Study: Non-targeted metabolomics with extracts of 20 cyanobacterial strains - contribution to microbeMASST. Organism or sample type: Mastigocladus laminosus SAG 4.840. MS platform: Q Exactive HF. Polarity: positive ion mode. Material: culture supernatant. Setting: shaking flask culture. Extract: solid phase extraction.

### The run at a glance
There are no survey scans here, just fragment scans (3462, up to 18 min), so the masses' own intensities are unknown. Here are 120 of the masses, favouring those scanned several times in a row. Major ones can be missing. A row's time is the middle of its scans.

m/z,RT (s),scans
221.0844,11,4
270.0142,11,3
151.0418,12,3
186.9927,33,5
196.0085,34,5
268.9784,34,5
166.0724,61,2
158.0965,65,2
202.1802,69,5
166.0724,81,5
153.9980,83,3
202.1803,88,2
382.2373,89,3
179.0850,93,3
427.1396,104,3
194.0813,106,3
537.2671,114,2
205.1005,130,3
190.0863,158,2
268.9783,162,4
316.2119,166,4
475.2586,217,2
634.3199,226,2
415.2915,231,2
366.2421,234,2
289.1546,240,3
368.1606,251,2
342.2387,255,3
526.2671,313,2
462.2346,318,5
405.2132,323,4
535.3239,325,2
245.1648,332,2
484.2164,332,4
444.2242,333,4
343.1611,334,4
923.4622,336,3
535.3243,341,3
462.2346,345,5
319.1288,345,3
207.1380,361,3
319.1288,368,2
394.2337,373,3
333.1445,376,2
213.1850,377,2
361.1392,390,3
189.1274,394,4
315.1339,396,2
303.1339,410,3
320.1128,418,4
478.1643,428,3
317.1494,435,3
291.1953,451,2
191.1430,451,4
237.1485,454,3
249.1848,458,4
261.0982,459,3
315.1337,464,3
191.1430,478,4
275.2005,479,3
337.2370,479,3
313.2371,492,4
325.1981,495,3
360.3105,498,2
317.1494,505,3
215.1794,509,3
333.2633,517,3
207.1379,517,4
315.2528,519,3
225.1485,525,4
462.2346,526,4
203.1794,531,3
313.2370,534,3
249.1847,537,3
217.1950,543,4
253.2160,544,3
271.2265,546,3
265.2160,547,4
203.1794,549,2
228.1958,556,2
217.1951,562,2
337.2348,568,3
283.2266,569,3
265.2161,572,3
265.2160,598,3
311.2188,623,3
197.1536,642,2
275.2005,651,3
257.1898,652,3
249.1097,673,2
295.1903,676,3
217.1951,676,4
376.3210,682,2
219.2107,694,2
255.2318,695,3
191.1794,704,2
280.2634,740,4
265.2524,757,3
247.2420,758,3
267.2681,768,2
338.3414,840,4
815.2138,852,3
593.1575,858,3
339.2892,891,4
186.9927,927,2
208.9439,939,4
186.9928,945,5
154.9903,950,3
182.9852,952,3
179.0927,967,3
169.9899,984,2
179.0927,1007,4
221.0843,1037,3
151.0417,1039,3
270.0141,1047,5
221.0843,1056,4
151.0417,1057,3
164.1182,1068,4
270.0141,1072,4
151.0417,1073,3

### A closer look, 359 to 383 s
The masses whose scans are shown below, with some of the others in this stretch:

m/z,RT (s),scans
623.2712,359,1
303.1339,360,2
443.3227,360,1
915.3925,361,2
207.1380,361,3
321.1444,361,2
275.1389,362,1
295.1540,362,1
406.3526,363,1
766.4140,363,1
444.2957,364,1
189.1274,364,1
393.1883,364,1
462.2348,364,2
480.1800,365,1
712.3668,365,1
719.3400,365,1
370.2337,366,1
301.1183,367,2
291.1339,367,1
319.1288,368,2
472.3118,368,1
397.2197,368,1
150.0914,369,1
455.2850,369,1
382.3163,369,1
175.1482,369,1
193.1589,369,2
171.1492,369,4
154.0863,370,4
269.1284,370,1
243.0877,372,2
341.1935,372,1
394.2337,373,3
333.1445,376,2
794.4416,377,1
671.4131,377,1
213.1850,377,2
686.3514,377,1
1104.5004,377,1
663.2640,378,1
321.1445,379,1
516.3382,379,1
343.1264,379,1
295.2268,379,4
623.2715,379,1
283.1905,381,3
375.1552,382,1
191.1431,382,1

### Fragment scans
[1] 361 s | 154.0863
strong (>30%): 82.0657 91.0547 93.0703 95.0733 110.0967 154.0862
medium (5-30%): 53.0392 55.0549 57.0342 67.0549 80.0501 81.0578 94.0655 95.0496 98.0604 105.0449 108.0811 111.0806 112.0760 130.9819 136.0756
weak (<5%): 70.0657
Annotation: The ion is C8H12NO2+. (p = 1.00).
Peaks: 53.0392 C4H5+ (C4H7NO2 lost) | 55.0549 C4H7+ (C4H5NO2 lost) | 57.0342 C3H5O+ (C5H7NO lost) | 67.0549 C5H7+ (C3H5NO2 lost) | 70.0657 C4H8N+ (C4H4O2 lost) | 80.0501 C5H6N+ (C3H6O2 lost) | 82.0657 C5H8N+ (C3H4O2 lost) | 91.0547 C7H7+ (CH5NO2 lost) | 93.0703 C7H9+ (CH3NO2 lost) | 94.0655 C6H8N+ (C2H4O2 lost) | 95.0496 C6H7O+ (C2H5NO lost) | 98.0604 C5H8NO+ (C3H4O lost) | 108.0811 C7H10N+ (CH2O2 lost) | 110.0967 C7H12N+ (CO2 lost) | 111.0806 C7H11O+ (HNCO lost) | 112.0760 C6H10NO+ (C2H2O lost) | 136.0756 C8H10NO+ (H2O lost) | 154.0862 C8H12NO2+ (precursor)

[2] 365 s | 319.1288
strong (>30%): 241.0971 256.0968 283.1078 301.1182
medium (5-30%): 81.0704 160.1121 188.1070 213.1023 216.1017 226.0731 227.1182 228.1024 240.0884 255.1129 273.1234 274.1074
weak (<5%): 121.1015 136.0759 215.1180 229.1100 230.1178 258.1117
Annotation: Likely formula C16H18N2O5 ([M+H]+, ion C16H19N2O5+). (p = 0.95).
Peaks: 81.0704 C6H9+ | 121.1015 C9H13+ (C7H6N2O5 lost) | 136.0759 C8H10NO+ (C8H9NO4 lost) | 160.1121 C11H14N+ (C5H5NO5 lost) | 188.1070 C12H14NO+ (C4H5NO4 lost) | 213.1023 C13H13N2O+ (C3H6O4 lost) | 215.1180 C13H15N2O+ (C3H4O4 lost) | 216.1017 C13H14NO2+ (C3H5NO3 lost) | 227.1182 C14H15N2O+ (C2H4O4 lost) | 228.1024 C14H14NO2+ (C2H5NO3 lost) | 230.1178 C14H16NO2+ (C2H3NO3 lost) | 241.0971 C14H13N2O2+ (C2H6O3 lost) | 255.1129 C15H15N2O2+ (CH2O2 + H2O lost) | 256.0968 C15H14NO3+ (CH5NO2 lost) | 273.1234 C15H17N2O3+ (CH2O2 lost) | 274.1074 C15H16NO4+ (CH3NO lost) | 283.1078 C16H15N2O3+ (2 H2O lost) | 301.1182 C16H17N2O4+ (H2O lost)

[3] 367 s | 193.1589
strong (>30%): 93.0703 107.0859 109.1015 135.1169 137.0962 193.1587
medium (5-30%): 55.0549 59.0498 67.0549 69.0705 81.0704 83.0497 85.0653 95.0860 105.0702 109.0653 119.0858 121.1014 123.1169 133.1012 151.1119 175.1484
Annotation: Likely formula C13H20O ([M+H]+, ion C13H21O+). (p = 0.75).
Candidates for C13H20O [M+H]+, with the chance of each: Ionone, CC(=O)C=CC1C(C)=CCCC1(C)C 13% | pseudoionone, CC(=O)C=CC=C(C)CCC=C(C)C 13% | Edulan II, CC1CC=C2C(C)(C)CC=CC2(C)O1 3% | other 71%
Peaks: 55.0549 C4H7+ (C9H14O lost) | 59.0498 C3H7O+ (C10H14 lost) | 67.0549 C5H7+ (C8H14O lost) | 69.0705 C5H9+ (C8H12O lost) | 81.0704 C6H9+ (C7H12O lost) | 83.0497 C5H7O+ (C8H14 lost) | 85.0653 C5H9O+ (C8H12 lost) | 93.0703 C7H9+ (C6H12O lost) | 95.0860 C7H11+ (C6H10O lost) | 105.0702 C8H9+ (C5H12O lost) | 107.0859 C8H11+ (C5H10O lost) | 109.0653 C7H9O+ (C6H12 lost) | 109.1015 C8H13+ (C5H8O lost) | 119.0858 C9H11+ (C4H10O lost) | 121.1014 C9H13+ (C4H8O lost) | 123.1169 C9H15+ (C4H6O lost) | 133.1012 C10H13+ (C3H8O lost) | 135.1169 C10H15+ (C3H6O lost) | 137.0962 C9H13O+ (C4H8 lost) | 151.1119 C10H15O+ (C3H6 lost) | 175.1484 C13H19+ (H2O lost) | 193.1587 C13H21O+ (precursor)

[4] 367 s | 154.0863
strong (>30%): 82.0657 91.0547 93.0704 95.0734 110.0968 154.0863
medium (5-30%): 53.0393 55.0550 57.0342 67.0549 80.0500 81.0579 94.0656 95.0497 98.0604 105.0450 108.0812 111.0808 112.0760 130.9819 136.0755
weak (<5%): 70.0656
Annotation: The ion is C8H12NO2+. (p = 1.00).
Peaks: 53.0393 C4H5+ (C4H7NO2 lost) | 55.0550 C4H7+ (C4H5NO2 lost) | 57.0342 C3H5O+ (C5H7NO lost) | 67.0549 C5H7+ (C3H5NO2 lost) | 70.0656 C4H8N+ (C4H4O2 lost) | 80.0500 C5H6N+ (C3H6O2 lost) | 82.0657 C5H8N+ (C3H4O2 lost) | 91.0547 C7H7+ (CH5NO2 lost) | 93.0704 C7H9+ (CH3NO2 lost) | 94.0656 C6H8N+ (C2H4O2 lost) | 95.0497 C6H7O+ (C2H5NO lost) | 98.0604 C5H8NO+ (C3H4O lost) | 108.0812 C7H10N+ (CH2O2 lost) | 110.0968 C7H12N+ (CO2 lost) | 111.0808 C7H11O+ (HNCO lost) | 112.0760 C6H10NO+ (C2H2O lost) | 136.0755 C8H10NO+ (H2O lost) | 154.0863 C8H12NO2+ (precursor)

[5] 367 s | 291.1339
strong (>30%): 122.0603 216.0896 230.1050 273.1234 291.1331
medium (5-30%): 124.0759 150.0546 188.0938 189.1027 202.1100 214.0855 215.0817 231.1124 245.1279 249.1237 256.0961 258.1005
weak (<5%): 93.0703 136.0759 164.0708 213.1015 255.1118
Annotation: Likely formula C15H18N2O4 ([M+H]+, ion C15H19N2O4+). (p = 0.88).
Peaks: 93.0703 C7H9+ (C8H10N2O4 lost) | 122.0603 C7H8NO+ (C8H11NO3 lost) | 124.0759 C7H10NO+ (C8H9NO3 lost) | 136.0759 C8H10NO+ (C7H9NO3 lost) | 150.0546 C8H8NO2+ (C7H11NO2 lost) | 164.0708 C9H10NO2+ (C6H9NO2 lost) | 189.1027 C11H13N2O+ (C4H6O3 lost) | 202.1100 C12H14N2O+• | 215.0817 C12H11N2O2+ (C3H8O2 lost) | 216.0896 C12H12N2O2+• | 230.1050 C13H14N2O2+• | 231.1124 C13H15N2O2+ (C2H4O2 lost) | 249.1237 C13H17N2O3+ (C2H2O lost) | 258.1005 C14H14N2O3+• | 273.1234 C15H17N2O3+ (H2O lost) | 291.1331 C15H19N2O4+ (precursor)

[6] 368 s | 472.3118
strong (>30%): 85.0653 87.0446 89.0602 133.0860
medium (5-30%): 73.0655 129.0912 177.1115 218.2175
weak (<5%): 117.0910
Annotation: Tentatively C=CCOCCOCCOCCOCCOCCOCCOCCOCCOCCO (C21H42O10, [M+NH4]+). (p = 0.61). Likely class: Organooxygen compounds.
Candidates for C21H42O10 [M+NH4]+, with the chance of each: C=CCOCCOCCOCCOCCOCCOCCOCCOCCOCCO 61% | other 39%
Peaks: 73.0655 C4H9O+ | 85.0653 C5H9O+ | 87.0446 C4H7O2+ | 89.0602 C4H9O2+ | 117.0910 C6H13O2+ | 129.0912 C7H13O2+ | 133.0860 C6H13O3+

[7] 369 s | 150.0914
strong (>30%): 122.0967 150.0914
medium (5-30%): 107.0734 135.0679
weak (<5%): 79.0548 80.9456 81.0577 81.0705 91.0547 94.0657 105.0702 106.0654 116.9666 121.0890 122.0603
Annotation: [M+H]+ of C9H11NO. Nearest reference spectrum 4-(Dimethylamino)benzaldehyde, CN(C)c1ccc(C=O)cc1; the fit is partial, so an isomer is as likely. The spectrum does not separate it from N-(2,4-Dimethylphenyl)formamide (Cc1ccc(NC=O)c(C)c1). Belongs to Benzene and substituted derivatives.
Peaks: 106.0654 C7H8N+ (C2H4O lost) | 107.0734 C7H9N+• | 121.0890 C8H11N+• | 122.0967 C8H12N+ (CO lost) | 135.0679 C8H9NO+• | 150.0914 C9H12NO+ (precursor)

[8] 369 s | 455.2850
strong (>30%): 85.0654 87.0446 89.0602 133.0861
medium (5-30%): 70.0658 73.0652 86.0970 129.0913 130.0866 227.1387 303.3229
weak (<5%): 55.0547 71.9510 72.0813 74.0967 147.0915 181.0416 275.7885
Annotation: Comes out with scan 6, and together they fit one molecule, C21H42O10, as [M+NH4]+ there and [M+H]+ here. Going by this scan only: By mass alone: 133.0861 C6H13O3+, 130.0866 C6H12NO2+, 129.0913 C7H13O2+, 89.0602 C4H9O2+, 87.0446 C4H7O2+, 86.0970 C5H12N+, 85.0654 C5H9O+, 73.0652 C4H9O+. Commonly read as 133.0861 (polyethylene glycol unit), 89.0602 (polyethylene glycol unit), though other structures fit. No formula scored well. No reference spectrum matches.

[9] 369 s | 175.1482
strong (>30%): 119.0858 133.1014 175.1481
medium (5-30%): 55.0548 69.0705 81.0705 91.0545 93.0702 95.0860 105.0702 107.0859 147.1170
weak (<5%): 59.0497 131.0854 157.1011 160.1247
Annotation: The ion is C13H19+. (p = 1.00).
Peaks: 55.0548 C4H7+ (C9H12 lost) | 69.0705 C5H9+ (C8H10 lost) | 81.0705 C6H9+ (C7H10 lost) | 91.0545 C7H7+ (C6H12 lost) | 93.0702 C7H9+ (C6H10 lost) | 95.0860 C7H11+ (C6H8 lost) | 105.0702 C8H9+ (C5H10 lost) | 107.0859 C8H11+ (C5H8 lost) | 119.0858 C9H11+ (C4H8 lost) | 131.0854 C10H11+ (C3H8 lost) | 133.1014 C10H13+ (C3H6 lost) | 147.1170 C11H15+ (C2H4 lost) | 175.1481 C13H19+ (precursor)

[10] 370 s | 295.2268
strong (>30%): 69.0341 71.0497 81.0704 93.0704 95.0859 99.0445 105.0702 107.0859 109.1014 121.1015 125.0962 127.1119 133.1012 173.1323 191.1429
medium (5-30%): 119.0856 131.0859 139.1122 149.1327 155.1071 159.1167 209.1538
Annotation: Ion C18H31O3+; neutral C18H30O3, RDBE 4; structure open.
Peaks: 69.0341 C4H5O+ | 71.0497 C4H7O+ | 81.0704 C6H9+ | 93.0704 C7H9+ | 95.0859 C7H11+ | 99.0445 C5H7O2+ (C13H24O lost) | 105.0702 C8H9+ (C10H22O3 lost) | 107.0859 C8H11+ (C10H20O3 lost) | 109.1014 C8H13+ (C10H18O3 lost) | 119.0856 C9H11+ (C9H20O3 lost) | 121.1015 C9H13+ (C9H18O3 lost) | 125.0962 C8H13O+ (C10H18O2 lost) | 127.1119 C8H15O+ (C10H16O2 lost) | 131.0859 C10H11+ | 133.1012 C10H13+ (C8H18O3 lost) | 139.1122 C9H15O+ (C9H16O2 lost) | 149.1327 C11H17+ (C7H14O3 lost) | 155.1071 C9H15O2+ (C9H16O lost) | 159.1167 C12H15+ | 191.1429 C13H19O+ (C5H12O2 lost) | 209.1538 C13H21O2+ (C5H10O lost)

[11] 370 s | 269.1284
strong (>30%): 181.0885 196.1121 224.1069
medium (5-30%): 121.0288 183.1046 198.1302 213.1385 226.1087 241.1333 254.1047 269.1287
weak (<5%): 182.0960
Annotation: Likely formula C16H16N2O2 ([M+H]+, ion C16H17N2O2+). (p = 0.86).
Peaks: 121.0288 C7H5O2+ (C9H12N2 lost) | 181.0885 C13H11N+• | 182.0960 C13H12N+ (C3H5NO2 lost) | 196.1121 C14H14N+ (C2H3NO2 lost) | 213.1385 C14H17N2+ (C2O2 lost) | 224.1069 C15H14NO+ (CH3NO lost) | 241.1333 C15H17N2O+ (CO lost) | 269.1287 C16H17N2O2+ (precursor)

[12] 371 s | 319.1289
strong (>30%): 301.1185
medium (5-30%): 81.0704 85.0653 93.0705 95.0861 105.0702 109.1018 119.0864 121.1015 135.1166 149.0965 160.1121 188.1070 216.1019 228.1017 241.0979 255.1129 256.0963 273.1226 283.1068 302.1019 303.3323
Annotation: Likely formula C16H18N2O5 ([M+H]+, ion C16H19N2O5+). (p = 0.90).
Peaks: 81.0704 C6H9+ | 85.0653 C5H9O+ | 93.0705 C7H9+ | 95.0861 C7H11+ | 105.0702 C8H9+ | 109.1018 C8H13+ | 119.0864 C9H11+ | 121.1015 C9H13+ (C7H6N2O5 lost) | 135.1166 C10H15+ (C6H4N2O5 lost) | 149.0965 C10H13O+ (C6H6N2O4 lost) | 160.1121 C11H14N+ (C5H5NO5 lost) | 188.1070 C12H14NO+ (C4H5NO4 lost) | 216.1019 C13H14NO2+ (C3H5NO3 lost) | 228.1017 C14H14NO2+ (C2H5NO3 lost) | 241.0979 C14H13N2O2+ (C2H6O3 lost) | 255.1129 C15H15N2O2+ (CH2O2 + H2O lost) | 301.1185 C16H17N2O4+ (H2O lost)

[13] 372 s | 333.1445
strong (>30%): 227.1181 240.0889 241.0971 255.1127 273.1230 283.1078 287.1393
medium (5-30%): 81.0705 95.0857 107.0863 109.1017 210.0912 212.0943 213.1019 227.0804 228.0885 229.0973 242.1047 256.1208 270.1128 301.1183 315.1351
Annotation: Likely formula C17H20N2O5 ([M+H]+, ion C17H21N2O5+). (p = 0.77).
Peaks: 81.0705 C6H9+ | 95.0857 C7H11+ | 107.0863 C8H11+ | 109.1017 C8H13+ | 210.0912 C14H12NO+ (C3H9NO4 lost) | 213.1019 C13H13N2O+ (C4H8O4 lost) | 227.1181 C14H15N2O+ (C3H6O4 lost) | 229.0973 C13H13N2O2+ (C4H8O3 lost) | 240.0889 C14H12N2O2+• | 241.0971 C14H13N2O2+ (C3H8O3 lost) | 255.1127 C15H15N2O2+ (C2H6O3 lost) | 270.1128 C16H16NO3+ (CH5NO2 lost) | 283.1078 C16H15N2O3+ | 287.1393 C16H19N2O3+ (CH2O2 lost) | 301.1183 C16H17N2O4+ (CH4O lost) | 315.1351 C17H19N2O4+ (H2O lost)

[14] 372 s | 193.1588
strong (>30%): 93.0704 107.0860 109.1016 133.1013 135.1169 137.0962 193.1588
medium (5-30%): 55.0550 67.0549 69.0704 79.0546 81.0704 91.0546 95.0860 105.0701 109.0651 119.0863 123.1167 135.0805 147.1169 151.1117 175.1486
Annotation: Likely formula C13H20O ([M+H]+, ion C13H21O+). (p = 0.75).
Candidates for C13H20O [M+H]+, with the chance of each: Ionone, CC(=O)C=CC1C(C)=CCCC1(C)C 13% | pseudoionone, CC(=O)C=CC=C(C)CCC=C(C)C 13% | Edulan II, CC1CC=C2C(C)(C)CC=CC2(C)O1 3% | other 71%
Peaks: 55.0550 C4H7+ (C9H14O lost) | 67.0549 C5H7+ (C8H14O lost) | 69.0704 C5H9+ (C8H12O lost) | 79.0546 C6H7+ (C7H14O lost) | 81.0704 C6H9+ (C7H12O lost) | 91.0546 C7H7+ (C6H14O lost) | 93.0704 C7H9+ (C6H12O lost) | 95.0860 C7H11+ (C6H10O lost) | 105.0701 C8H9+ (C5H12O lost) | 107.0860 C8H11+ (C5H10O lost) | 109.0651 C7H9O+ (C6H12 lost) | 109.1016 C8H13+ (C5H8O lost) | 119.0863 C9H11+ (C4H10O lost) | 123.1167 C9H15+ (C4H6O lost) | 133.1013 C10H13+ (C3H8O lost) | 135.0805 C9H11O+ (C4H10 lost) | 135.1169 C10H15+ (C3H6O lost) | 137.0962 C9H13O+ (C4H8 lost) | 147.1169 C11H15+ (C2H6O lost) | 151.1117 C10H15O+ (C3H6 lost) | 175.1486 C13H19+ (H2O lost) | 193.1588 C13H21O+ (precursor)

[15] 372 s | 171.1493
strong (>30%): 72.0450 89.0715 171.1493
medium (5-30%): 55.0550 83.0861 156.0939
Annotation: Likely formula C9H18N2O ([M+H]+, ion C9H19N2O+). (p = 0.90).
Candidates for C9H18N2O [M+H]+, with the chance of each: 3-Cyclohexyl-1,1-dimethylurea, CN(C)C(=O)NC1CCCCC1 28% | other 72%
Peaks: 55.0550 C4H7+ (C5H12N2O lost) | 72.0450 C3H6NO+ (C6H13N lost) | 83.0861 C6H11+ (C3H8N2O lost) | 89.0715 C3H9N2O+ (C6H10 lost) | 171.1493 C9H19N2O+ (precursor)

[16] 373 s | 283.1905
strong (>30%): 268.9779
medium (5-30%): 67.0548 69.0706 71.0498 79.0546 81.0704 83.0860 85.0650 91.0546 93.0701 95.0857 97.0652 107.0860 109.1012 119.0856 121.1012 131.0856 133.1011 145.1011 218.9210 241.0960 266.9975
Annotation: Best ion formula, uncertain: C16H27O4+. (p = 0.87).
Peaks: 67.0548 C5H7+ | 69.0706 C5H9+ | 71.0498 C4H7O+ | 79.0546 C6H7+ | 81.0704 C6H9+ | 83.0860 C6H11+ | 85.0650 C5H9O+ (C11H18O3 lost) | 91.0546 C7H7+ (C9H20O4 lost) | 93.0701 C7H9+ (C9H18O4 lost) | 95.0857 C7H11+ (C9H16O4 lost) | 97.0652 C6H9O+ (C10H18O3 lost) | 107.0860 C8H11+ (C8H16O4 lost) | 109.1012 C8H13+ (C8H14O4 lost) | 119.0856 C9H11+ (C7H16O4 lost) | 121.1012 C9H13+ (C7H14O4 lost) | 131.0856 C10H11+ | 133.1011 C10H13+ (C6H14O4 lost) | 145.1011 C11H13+

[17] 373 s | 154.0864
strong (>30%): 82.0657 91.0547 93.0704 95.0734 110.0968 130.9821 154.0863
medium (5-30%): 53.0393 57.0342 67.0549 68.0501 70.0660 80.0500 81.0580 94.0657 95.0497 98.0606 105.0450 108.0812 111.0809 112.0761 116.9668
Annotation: The ion is C8H12NO2+. (p = 1.00).
Peaks: 53.0393 C4H5+ (C4H7NO2 lost) | 57.0342 C3H5O+ (C5H7NO lost) | 67.0549 C5H7+ (C3H5NO2 lost) | 68.0501 C4H6N+ (C4H6O2 lost) | 70.0660 C4H8N+ (C4H4O2 lost) | 80.0500 C5H6N+ (C3H6O2 lost) | 82.0657 C5H8N+ (C3H4O2 lost) | 91.0547 C7H7+ (CH5NO2 lost) | 93.0704 C7H9+ (CH3NO2 lost) | 94.0657 C6H8N+ (C2H4O2 lost) | 95.0497 C6H7O+ (C2H5NO lost) | 98.0606 C5H8NO+ (C3H4O lost) | 108.0812 C7H10N+ (CH2O2 lost) | 110.0968 C7H12N+ (CO2 lost) | 111.0809 C7H11O+ (HNCO lost) | 112.0761 C6H10NO+ (C2H2O lost) | 154.0863 C8H12NO2+ (precursor)

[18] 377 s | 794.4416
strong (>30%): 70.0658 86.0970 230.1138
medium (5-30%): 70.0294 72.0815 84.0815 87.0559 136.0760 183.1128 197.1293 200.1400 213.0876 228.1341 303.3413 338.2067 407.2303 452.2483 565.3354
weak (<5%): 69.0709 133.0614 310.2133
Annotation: By mass alone: 136.0760 C8H10NO+, 87.0559 C3H7N2O+, 86.0970 C5H12N+. Commonly read as 86.0970 (leucine or isoleucine immonium), though other structures fit. No formula scored well. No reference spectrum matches.

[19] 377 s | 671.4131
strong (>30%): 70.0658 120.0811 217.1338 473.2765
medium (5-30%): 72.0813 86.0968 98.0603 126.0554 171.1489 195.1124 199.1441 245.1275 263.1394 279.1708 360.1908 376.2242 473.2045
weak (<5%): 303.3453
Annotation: [M+H]+ of C35H54N6O7; a weak lead is CC(C)CC(NC(=O)C(Cc1ccccc1)NC(=O)C1CCCN1C(=O)C1CCCN1C(=O)C(NC(=O)C(N)C(C)C)C(C)C)C(=O)O or something close to it. (p = 0.61). Likely class: Polypeptides.
Peaks: 70.0658 C4H8N+ | 72.0813 C4H10N+ | 86.0968 C5H12N+ | 98.0603 C5H8NO+ | 120.0811 C8H10N+ | 126.0554 C6H8NO2+ | 171.1489 C9H19N2O+ | 199.1441 C10H19N2O2+ | 217.1338 C13H17N2O+ | 245.1275 C12H15N5O+• | 263.1394 C14H19N2O3+ | 279.1708 C15H23N2O3+ | 376.2242 C20H30N3O4+ | 473.2045 C23H29N4O7+ (C12H26N2 lost) | 473.2765 C25H37N4O5+ (C10H18N2O2 lost)

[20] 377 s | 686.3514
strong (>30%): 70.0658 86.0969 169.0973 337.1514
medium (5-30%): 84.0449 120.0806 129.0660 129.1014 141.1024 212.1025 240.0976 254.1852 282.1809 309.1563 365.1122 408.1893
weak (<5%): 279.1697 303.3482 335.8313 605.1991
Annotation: By mass alone: 169.0973 C8H13N2O2+, 141.1024 C7H13N2O+, 129.0660 C5H9N2O2+, 120.0806 C8H10N+, 86.0969 C5H12N+, 84.0449 C4H6NO+. Commonly read as 86.0969 (leucine or isoleucine immonium), though other structures fit. No formula scored well. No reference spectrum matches.

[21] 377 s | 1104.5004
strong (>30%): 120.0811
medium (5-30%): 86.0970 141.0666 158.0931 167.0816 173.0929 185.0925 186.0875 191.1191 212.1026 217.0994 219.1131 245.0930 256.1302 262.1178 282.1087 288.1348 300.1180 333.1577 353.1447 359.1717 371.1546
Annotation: By mass alone: 173.0929 C7H13N2O3+, 167.0816 C8H11N2O2+, 158.0931 C6H12N3O2+, 141.0666 C6H9N2O2+, 120.0811 C8H10N+, 86.0970 C5H12N+. Commonly read as 120.0811 (phenylalanine immonium), though other structures fit. No formula scored well. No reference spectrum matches.

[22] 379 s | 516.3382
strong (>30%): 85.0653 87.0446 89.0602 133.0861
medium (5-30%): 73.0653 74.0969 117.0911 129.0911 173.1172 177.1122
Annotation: Best ion formula, uncertain: C23H50NO11+. (p = 0.67).
Candidates for C23H46O11 [M+NH4]+, with the chance of each: C=CCOCCOCCOCCOCCOCCOCCOCCOCCOCCOCCO 15% | C=C(C)OCCOCCOCCOCCOCCOCCOCCOCCOCCOCCO (in silico) 7% | other 78%
Peaks: 73.0653 C4H9O+ | 85.0653 C5H9O+ | 87.0446 C4H7O2+ | 89.0602 C4H9O2+ | 117.0911 C6H13O2+ | 129.0911 C7H13O2+ | 133.0861 C6H13O3+ | 173.1172 C9H17O3+ | 177.1122 C8H17O4+

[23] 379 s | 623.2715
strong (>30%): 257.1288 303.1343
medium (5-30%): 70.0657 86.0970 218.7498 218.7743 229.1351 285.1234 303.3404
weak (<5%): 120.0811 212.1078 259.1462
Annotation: Ion C35H38F3N2O5+; neutral C35H37F3N2O5, RDBE 17; structure open.
Peaks: 70.0657 C4H8N+ | 86.0970 C5H12N+ | 120.0811 C8H10N+ | 229.1351 C11H18FN2O2+ | 257.1288 C15H17N2O2+ | 285.1234 C16H17N2O3+ | 303.1343 C16H19N2O4+

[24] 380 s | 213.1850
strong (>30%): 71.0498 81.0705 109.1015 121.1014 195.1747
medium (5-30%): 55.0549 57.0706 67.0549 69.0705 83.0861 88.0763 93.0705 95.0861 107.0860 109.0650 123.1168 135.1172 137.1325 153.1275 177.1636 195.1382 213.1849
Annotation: The ion is C13H25O2+. (p = 1.00).
Peaks: 55.0549 C4H7+ (C9H18O2 lost) | 57.0706 C4H9+ (C9H16O2 lost) | 67.0549 C5H7+ (C8H18O2 lost) | 69.0705 C5H9+ (C8H16O2 lost) | 71.0498 C4H7O+ (C9H18O lost) | 81.0705 C6H9+ (C7H16O2 lost) | 83.0861 C6H11+ (C7H14O2 lost) | 93.0705 C7H9+ | 95.0861 C7H11+ (C6H14O2 lost) | 107.0860 C8H11+ | 109.0650 C7H9O+ | 109.1015 C8H13+ (C5H12O2 lost) | 123.1168 C9H15+ (C4H10O2 lost) | 135.1172 C10H15+ | 137.1325 C10H17+ (C3H8O2 lost) | 153.1275 C10H17O+ (C3H8O lost) | 177.1636 C13H21+ (2 H2O lost) | 195.1747 C13H23O+ (H2O lost) | 213.1849 C13H25O2+ (precursor)

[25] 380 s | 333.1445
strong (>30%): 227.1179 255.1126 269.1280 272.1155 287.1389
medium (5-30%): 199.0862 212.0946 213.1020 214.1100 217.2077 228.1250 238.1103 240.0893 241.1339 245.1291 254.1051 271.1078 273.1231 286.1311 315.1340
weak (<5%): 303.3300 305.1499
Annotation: Likely formula C17H20N2O5 ([M+H]+, ion C17H21N2O5+). (p = 0.96).
Peaks: 199.0862 C12H11N2O+ (C5H10O4 lost) | 212.0946 C13H12N2O+• | 213.1020 C13H13N2O+ (C4H8O4 lost) | 227.1179 C14H15N2O+ (C3H6O4 lost) | 240.0893 C14H12N2O2+• | 241.1339 C15H17N2O+ (C2H4O4 lost) | 245.1291 C14H17N2O2+ (C3H4O3 lost) | 254.1051 C15H14N2O2+• | 255.1126 C15H15N2O2+ (C2H6O3 lost) | 271.1078 C15H15N2O3+ (C2H6O2 lost) | 272.1155 C15H16N2O3+• | 273.1231 C15H17N2O3+ (C2H4O2 lost) | 287.1389 C16H19N2O3+ (CH2O2 lost) | 305.1499 C16H21N2O4+ (CO lost) | 315.1340 C17H19N2O4+ (H2O lost)

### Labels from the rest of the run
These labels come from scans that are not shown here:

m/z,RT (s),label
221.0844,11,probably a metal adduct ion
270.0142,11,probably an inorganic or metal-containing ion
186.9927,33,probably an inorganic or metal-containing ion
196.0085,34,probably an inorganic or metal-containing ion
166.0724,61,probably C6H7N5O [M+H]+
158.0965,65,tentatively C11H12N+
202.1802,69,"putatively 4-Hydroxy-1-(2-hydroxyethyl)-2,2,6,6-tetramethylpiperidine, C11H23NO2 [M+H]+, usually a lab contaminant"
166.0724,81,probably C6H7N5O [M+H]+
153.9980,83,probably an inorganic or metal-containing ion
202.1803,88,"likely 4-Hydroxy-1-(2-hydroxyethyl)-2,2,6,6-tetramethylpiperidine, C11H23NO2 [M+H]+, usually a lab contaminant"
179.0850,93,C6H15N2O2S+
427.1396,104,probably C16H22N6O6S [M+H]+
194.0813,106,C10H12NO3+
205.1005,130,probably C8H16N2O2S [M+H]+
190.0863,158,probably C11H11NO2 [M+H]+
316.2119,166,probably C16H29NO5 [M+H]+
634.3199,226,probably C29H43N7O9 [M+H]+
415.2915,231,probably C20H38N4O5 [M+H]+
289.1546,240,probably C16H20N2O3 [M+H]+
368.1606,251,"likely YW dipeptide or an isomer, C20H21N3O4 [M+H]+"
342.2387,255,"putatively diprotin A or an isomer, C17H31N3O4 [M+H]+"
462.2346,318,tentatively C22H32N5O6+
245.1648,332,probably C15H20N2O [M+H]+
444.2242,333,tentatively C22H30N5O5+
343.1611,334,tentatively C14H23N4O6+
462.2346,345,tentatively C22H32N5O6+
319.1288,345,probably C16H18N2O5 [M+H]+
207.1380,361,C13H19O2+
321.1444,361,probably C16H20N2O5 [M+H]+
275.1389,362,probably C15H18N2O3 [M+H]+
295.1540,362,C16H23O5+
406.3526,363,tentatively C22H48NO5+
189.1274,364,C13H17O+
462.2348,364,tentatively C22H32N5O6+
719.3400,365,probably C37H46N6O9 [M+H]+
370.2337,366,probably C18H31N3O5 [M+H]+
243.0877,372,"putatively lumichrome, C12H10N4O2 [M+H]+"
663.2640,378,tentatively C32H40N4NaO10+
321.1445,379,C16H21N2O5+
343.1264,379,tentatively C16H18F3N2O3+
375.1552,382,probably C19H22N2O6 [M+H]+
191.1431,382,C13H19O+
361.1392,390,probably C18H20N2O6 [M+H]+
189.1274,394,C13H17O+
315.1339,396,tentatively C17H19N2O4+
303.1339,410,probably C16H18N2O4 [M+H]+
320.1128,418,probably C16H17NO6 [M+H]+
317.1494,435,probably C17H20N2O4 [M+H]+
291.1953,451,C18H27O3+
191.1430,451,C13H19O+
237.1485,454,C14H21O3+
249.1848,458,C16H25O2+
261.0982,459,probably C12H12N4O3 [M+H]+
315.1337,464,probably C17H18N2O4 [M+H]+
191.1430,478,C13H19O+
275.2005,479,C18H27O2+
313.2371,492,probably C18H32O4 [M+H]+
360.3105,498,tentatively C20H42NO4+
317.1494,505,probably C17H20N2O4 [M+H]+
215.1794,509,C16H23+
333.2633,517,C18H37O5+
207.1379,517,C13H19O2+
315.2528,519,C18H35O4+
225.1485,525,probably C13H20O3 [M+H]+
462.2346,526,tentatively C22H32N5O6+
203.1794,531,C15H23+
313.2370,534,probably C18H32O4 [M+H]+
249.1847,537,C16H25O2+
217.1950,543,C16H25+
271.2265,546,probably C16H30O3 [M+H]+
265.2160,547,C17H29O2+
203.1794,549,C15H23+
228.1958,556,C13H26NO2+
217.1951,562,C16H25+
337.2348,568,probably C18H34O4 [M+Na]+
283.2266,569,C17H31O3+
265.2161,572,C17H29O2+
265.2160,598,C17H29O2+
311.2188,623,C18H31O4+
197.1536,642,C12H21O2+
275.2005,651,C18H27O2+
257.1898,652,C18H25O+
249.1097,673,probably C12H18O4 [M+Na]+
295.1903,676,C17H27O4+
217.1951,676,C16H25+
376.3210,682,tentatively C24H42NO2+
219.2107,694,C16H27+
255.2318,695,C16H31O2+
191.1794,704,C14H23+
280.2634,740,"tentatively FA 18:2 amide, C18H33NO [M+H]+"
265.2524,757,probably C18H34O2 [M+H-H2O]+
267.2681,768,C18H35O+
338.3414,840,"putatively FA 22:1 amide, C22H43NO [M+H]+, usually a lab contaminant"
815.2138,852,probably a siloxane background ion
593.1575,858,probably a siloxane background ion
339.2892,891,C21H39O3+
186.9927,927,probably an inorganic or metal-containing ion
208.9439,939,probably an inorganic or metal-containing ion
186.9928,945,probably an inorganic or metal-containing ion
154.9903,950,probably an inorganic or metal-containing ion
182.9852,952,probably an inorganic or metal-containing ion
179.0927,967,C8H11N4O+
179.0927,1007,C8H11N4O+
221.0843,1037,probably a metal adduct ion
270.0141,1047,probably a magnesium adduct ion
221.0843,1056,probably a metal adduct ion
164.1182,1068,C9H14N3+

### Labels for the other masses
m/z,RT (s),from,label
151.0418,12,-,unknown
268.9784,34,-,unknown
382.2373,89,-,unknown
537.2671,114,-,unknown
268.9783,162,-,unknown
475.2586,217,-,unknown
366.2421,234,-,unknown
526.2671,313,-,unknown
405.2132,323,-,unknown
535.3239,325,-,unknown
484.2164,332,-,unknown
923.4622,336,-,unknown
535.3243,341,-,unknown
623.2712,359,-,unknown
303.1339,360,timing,probably [M+H-H2O]+ of the molecule that gives 321.1444 (C16H20N2O5)
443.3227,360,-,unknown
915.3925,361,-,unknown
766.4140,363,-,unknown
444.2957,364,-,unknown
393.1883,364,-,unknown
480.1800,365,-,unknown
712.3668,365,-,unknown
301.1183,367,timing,probably [M+H-H2O]+ of the molecule that gives 319.1288 (C16H18N2O5)
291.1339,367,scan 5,probably C15H18N2O4 [M+H]+
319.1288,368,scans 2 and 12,probably C16H18N2O5 [M+H]+
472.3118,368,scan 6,"tentatively C=CCOCCOCCOCCOCCOCCOCCOCCOCCOCCO, C21H42O10 [M+NH4]+, usually a lab contaminant"
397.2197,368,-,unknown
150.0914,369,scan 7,"tentatively 4-(Dimethylamino)benzaldehyde or an isomer, C9H11NO [M+H]+, usually a lab contaminant"
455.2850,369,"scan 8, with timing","probably [M+H]+ of the molecule that gives 472.3118 (tentatively C=CCOCCOCCOCCOCCOCCOCCOCCOCCOCCO), usually a lab contaminant"
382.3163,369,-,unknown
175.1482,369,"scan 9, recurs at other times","C13H19+ (perhaps background, or a peak's tail)"
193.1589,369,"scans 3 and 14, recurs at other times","probably C13H20O [M+H]+ (perhaps background, or a peak's tail)"
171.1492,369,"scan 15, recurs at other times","probably C9H18N2O [M+H]+ (perhaps background, or a peak's tail)"
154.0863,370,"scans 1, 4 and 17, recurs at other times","C8H12NO2+ (perhaps background, or a peak's tail)"
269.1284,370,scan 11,probably C16H16N2O2 [M+H]+
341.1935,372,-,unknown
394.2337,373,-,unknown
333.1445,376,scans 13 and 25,probably C17H20N2O5 [M+H]+
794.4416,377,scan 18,unknown
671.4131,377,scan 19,"tentatively CC(C)CC(NC(=O)C(Cc1ccccc1)NC(=O)C1CCCN1C(=O)C1CCCN1C(=O)C(NC(=O)C(N)C(C)C)C(C)C)C(=O)O or an isomer, C35H54N6O7 [M+H]+"
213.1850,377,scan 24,C13H25O2+
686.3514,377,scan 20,unknown
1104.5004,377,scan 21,unknown
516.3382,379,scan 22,"tentatively C23H50NO11+, in a PEG-type series, so probably a contaminant"
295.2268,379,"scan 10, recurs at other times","C18H31O3+ (perhaps background, or a peak's tail)"
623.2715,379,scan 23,C35H38F3N2O5+
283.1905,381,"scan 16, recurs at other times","tentatively C16H27O4+ (perhaps background, or a peak's tail)"
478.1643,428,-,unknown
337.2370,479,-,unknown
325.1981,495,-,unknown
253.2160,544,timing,probably [M+H-H2O]+ of the molecule that gives 271.2265 (C16H30O3)
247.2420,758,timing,probably [M+H-2H2O]+ of the molecule that gives 265.2524 (C18H34O2)
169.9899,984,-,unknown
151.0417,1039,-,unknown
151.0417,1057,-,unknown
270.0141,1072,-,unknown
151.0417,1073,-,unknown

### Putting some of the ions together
- At 361 s, 2 masses probably come from one molecule, C16H20N2O5: 321.1444 [M+H]+ and 303.1339 [M+H-H2O]+.
- At 368 s, 2 masses probably come from one molecule, C16H18N2O5: 319.1288 [M+H]+ and 301.1183 [M+H-H2O]+.
- At 368 s, 2 masses probably come from one molecule, tentatively C=CCOCCOCCOCCOCCOCCOCCOCCOCCOCCO (C21H42O10), usually a lab contaminant: 472.3118 [M+NH4]+ and 455.2850 [M+H]+.
- At 546 s, 2 masses probably come from one molecule, C16H30O3: 271.2265 [M+H]+ and 253.2160 [M+H-H2O]+.
- At 757 s, 2 masses probably come from one molecule, C18H34O2: 265.2524 [M+H-H2O]+ and 247.2420 [M+H-2H2O]+.